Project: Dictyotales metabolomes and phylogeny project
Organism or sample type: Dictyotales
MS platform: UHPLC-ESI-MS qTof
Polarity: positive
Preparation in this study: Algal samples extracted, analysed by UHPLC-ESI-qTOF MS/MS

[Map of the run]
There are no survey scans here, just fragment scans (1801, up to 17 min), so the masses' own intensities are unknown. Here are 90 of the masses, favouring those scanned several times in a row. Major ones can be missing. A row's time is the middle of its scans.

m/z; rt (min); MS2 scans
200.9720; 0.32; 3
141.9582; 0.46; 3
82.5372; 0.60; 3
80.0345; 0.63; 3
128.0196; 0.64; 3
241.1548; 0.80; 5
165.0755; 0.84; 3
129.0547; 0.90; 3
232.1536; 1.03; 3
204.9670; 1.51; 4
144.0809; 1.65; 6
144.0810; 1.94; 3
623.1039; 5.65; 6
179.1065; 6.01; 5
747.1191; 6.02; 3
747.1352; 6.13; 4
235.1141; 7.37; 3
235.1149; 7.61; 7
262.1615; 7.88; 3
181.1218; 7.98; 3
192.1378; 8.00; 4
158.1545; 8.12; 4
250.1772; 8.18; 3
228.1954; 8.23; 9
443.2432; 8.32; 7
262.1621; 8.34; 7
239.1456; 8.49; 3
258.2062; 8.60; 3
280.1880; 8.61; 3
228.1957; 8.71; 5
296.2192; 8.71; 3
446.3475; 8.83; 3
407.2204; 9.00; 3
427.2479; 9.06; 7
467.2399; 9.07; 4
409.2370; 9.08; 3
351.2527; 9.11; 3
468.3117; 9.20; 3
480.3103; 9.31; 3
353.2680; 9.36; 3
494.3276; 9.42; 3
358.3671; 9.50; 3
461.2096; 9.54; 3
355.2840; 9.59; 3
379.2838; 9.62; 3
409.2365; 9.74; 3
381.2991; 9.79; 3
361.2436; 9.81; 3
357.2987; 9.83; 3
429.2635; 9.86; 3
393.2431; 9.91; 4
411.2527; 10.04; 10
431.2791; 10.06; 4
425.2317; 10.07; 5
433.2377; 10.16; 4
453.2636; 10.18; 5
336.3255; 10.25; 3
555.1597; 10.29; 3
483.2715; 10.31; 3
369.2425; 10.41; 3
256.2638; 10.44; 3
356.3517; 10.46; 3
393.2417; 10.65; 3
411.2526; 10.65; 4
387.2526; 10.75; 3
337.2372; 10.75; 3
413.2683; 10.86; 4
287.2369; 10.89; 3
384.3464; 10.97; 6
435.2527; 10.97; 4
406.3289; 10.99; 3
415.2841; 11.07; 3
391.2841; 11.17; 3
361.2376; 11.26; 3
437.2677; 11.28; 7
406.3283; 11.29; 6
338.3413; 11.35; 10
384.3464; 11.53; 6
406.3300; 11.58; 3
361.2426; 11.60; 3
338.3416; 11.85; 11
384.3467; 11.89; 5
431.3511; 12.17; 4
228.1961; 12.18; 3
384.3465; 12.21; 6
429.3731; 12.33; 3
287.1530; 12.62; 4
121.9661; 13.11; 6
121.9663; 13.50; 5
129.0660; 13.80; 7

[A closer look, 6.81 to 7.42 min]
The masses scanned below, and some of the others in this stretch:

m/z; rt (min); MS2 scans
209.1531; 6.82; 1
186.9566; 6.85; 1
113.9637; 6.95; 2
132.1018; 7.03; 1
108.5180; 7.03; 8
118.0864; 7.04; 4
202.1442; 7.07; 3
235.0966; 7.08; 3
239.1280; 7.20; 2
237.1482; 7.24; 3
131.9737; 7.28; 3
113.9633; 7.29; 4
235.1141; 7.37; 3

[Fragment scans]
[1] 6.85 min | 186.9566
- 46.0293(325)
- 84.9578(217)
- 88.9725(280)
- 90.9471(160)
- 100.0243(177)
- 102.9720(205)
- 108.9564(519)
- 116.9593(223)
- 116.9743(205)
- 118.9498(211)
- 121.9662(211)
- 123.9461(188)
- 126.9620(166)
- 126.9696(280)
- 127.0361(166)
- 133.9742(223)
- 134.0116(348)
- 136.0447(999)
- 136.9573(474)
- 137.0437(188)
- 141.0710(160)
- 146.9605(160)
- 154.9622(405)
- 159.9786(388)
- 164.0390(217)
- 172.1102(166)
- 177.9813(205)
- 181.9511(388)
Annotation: Reads as inorganic or metal-containing ion.

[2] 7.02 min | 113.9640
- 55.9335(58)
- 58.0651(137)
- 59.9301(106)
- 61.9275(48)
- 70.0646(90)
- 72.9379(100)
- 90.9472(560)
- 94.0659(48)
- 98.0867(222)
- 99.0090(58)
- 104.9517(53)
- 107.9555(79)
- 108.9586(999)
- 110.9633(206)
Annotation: Reads as inorganic or metal-containing ion.

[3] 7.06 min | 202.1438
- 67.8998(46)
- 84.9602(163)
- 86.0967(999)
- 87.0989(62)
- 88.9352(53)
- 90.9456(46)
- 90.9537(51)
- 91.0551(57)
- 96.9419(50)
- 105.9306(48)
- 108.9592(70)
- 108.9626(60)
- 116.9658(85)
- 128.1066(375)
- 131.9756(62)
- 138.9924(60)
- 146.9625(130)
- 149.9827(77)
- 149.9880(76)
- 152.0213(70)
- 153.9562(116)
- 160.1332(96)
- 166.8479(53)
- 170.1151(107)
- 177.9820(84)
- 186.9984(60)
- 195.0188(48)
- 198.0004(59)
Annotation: Fragments: 160.1332 C8H18NO2+, 128.1066 C7H14NO+, 86.0967 C5H12N+. Likely formula C10H19NO3 ([M+H]+, ion C10H20NO3+).

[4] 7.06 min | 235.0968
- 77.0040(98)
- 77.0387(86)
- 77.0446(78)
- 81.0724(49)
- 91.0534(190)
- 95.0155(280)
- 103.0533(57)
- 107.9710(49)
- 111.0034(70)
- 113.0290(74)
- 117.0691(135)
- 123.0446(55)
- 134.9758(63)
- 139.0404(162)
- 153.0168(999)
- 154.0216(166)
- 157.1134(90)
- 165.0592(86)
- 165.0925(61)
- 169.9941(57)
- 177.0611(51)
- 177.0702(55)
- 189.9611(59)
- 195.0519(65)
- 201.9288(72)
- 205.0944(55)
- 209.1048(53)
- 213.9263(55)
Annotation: Low-mass fragments fit 123.0446 C7H7O2+, 117.0691 C9H9+, 91.0534 C7H7+, 77.0387 C6H5+. Commonly read as 91.0534 (benzyl or tropylium), though other structures fit.

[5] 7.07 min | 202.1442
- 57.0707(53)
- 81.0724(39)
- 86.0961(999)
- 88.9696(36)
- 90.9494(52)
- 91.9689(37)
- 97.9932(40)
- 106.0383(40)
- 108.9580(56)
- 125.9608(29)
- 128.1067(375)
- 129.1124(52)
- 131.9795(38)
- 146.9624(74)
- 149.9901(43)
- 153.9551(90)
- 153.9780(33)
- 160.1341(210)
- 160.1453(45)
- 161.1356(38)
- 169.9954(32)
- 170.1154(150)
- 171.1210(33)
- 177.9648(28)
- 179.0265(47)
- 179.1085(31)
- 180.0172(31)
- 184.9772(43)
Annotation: Peaks explained: 128.1067 C7H14NO+, 86.0961 C5H12N+. Likely formula C10H19NO3 ([M+H]+, ion C10H20NO3+). Class: Carboxylic acids and derivatives.

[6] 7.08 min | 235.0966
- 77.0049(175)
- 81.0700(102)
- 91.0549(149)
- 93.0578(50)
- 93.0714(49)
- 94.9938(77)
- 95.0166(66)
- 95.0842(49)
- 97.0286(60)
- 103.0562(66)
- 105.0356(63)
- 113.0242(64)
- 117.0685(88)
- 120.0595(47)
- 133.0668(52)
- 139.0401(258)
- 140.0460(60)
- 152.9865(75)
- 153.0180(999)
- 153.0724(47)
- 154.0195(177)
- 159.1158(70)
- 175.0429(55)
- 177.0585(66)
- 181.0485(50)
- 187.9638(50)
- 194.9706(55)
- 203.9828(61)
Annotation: Fragments: 153.0180 C7H5O4+, 113.0242 C5H5O3+, 91.0549 C7H7+, 81.0700 C6H9+. Ion formula probably C13H15O4+.

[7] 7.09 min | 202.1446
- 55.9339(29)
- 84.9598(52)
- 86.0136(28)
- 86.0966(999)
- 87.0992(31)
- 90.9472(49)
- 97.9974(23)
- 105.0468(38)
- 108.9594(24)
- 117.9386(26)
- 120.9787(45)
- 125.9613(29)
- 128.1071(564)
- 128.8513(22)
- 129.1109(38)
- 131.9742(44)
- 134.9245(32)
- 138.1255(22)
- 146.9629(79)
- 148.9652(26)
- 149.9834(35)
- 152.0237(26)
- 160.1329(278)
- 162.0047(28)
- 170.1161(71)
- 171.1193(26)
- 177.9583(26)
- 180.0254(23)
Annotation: Low-mass fragments fit 128.1071 C7H14NO+, 86.0966 C5H12N+. Commonly read as 86.0966 (leucine or isoleucine immonium), though other structures fit.

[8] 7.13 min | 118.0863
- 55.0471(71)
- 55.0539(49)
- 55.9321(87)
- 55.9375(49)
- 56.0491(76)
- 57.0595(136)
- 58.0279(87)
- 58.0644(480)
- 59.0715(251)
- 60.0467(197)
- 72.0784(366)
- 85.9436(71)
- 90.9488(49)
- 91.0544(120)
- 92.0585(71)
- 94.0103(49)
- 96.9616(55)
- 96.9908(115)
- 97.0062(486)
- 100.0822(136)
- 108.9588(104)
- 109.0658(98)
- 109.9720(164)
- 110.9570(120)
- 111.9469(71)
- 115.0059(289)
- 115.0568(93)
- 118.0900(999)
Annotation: Neutral losses: C2H4O2 to 58.0644. Low-mass fragments fit 58.0644 C3H8N+, 58.0279 C2H4NO+, 56.0491 C3H6N+, 55.0539 C4H7+.

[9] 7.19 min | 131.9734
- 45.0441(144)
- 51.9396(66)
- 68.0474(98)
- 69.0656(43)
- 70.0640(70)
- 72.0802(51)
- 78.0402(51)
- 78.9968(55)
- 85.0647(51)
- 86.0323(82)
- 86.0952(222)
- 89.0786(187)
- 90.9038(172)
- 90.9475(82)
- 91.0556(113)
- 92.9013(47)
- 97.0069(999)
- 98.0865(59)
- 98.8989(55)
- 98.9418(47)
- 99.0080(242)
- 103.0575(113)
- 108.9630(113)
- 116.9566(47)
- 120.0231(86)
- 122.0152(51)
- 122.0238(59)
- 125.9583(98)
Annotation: No confident match or formula.

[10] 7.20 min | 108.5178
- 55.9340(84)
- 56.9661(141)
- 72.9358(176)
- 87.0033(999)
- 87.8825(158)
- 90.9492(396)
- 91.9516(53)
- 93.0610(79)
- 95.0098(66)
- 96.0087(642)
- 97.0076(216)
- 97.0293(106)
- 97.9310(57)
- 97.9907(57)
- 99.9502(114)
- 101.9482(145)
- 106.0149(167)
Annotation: Unassigned.

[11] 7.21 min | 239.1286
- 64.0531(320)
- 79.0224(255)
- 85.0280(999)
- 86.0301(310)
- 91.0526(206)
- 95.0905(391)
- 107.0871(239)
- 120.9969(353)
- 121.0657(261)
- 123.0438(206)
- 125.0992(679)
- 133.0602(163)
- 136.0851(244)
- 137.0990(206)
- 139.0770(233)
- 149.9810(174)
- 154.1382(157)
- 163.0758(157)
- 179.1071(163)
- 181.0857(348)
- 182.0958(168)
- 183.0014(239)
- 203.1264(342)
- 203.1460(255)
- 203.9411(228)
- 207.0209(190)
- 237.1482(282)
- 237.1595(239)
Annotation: Ion formula C13H19O4+; adduct and structure open. This scan alone may not settle the call. Some main peaks are unassigned, so the spectrum may be mixed.

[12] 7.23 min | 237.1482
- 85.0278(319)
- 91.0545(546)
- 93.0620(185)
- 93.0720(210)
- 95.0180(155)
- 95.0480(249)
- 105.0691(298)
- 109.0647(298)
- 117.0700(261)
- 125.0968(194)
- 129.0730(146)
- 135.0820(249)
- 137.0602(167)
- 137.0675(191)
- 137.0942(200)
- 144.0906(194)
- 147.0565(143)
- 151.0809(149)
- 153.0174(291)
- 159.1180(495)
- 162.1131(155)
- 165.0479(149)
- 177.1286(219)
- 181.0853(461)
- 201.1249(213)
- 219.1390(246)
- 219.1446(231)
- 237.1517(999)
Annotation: Neutral losses: H2O to 219.1390, C4H8 to 181.0853, C2H4O2 to 177.1286. Low-mass fragments fit 125.0968 C8H13O+, 117.0700 C9H9+, 105.0691 C8H9+, 91.0545 C7H7+, 85.0278 C4H5O2+. Commonly read as 91.0545 (benzyl or tropylium), though other structures fit.

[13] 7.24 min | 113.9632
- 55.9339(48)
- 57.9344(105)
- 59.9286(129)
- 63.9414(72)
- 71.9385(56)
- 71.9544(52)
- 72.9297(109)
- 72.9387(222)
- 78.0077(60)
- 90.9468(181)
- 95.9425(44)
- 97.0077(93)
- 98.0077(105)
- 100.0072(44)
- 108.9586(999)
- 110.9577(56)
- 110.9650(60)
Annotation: Reads as inorganic or metal-containing ion.

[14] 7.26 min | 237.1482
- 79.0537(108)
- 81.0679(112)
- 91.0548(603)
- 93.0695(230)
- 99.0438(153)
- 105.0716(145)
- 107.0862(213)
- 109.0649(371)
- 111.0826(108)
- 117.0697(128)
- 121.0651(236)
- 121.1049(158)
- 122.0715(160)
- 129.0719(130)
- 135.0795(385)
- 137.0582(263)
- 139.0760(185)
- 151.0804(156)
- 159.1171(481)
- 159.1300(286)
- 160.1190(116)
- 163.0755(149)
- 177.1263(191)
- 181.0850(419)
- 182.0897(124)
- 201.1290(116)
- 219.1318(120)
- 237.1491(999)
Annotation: Peaks explained: 181.0850 C10H13O3+, 159.1171 C12H15+, 135.0795 C9H11O+, 91.0548 C7H7+. Likely formula C14H20O3 ([M+H]+, ion C14H21O3+).

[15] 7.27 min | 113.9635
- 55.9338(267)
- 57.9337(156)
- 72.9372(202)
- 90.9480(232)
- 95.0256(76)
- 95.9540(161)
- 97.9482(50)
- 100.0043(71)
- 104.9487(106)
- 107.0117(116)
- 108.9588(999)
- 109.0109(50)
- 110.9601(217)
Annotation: Reads as inorganic or metal-containing ion.

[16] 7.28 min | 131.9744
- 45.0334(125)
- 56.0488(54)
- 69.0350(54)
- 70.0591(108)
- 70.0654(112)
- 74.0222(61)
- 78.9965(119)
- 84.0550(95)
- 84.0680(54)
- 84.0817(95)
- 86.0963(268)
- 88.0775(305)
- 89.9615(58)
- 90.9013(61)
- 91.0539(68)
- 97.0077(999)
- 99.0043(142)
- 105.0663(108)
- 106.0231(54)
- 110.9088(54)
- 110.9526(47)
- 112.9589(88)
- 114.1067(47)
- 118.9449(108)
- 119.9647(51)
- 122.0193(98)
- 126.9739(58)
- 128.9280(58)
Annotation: Not annotated.

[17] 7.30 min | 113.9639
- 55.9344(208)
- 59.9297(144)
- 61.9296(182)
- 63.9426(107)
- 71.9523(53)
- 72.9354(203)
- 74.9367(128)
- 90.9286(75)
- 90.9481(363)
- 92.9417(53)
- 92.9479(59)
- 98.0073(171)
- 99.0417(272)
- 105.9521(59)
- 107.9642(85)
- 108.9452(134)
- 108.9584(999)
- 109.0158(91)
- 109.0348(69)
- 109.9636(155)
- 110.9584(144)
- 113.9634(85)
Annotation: Reads as inorganic or metal-containing ion.

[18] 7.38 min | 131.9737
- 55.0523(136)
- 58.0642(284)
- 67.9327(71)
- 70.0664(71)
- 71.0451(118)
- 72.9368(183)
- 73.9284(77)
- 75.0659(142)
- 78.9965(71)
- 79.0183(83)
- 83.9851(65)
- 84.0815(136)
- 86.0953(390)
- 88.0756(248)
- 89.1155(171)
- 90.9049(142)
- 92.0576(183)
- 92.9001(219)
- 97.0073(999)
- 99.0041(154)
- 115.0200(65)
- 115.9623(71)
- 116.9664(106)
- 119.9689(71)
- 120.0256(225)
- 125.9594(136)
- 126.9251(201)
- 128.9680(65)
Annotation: Unassigned.

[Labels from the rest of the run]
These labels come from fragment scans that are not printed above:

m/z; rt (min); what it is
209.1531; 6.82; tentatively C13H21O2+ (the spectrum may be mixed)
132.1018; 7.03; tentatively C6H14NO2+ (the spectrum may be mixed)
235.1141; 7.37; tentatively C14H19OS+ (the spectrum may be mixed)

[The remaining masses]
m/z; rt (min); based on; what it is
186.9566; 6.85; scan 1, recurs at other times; probably an inorganic or metal-containing ion (perhaps background, or a peak's tail)
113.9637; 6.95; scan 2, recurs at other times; probably an inorganic or metal-containing ion (perhaps background, or a peak's tail)
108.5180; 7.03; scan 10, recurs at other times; unassigned (perhaps background, or a peak's tail)
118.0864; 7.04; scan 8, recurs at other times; unassigned (perhaps background, or a peak's tail)
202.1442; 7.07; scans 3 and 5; probably C10H19NO3 [M+H]+
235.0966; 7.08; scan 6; tentatively C13H15O4+
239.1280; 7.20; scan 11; probably C13H19O4+ (the spectrum may be mixed)
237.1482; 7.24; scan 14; probably C14H20O3 [M+H]+
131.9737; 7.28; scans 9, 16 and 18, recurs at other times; unassigned (perhaps background, or a peak's tail)
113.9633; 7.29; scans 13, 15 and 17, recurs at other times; probably an inorganic or metal-containing ion (perhaps background, or a peak's tail)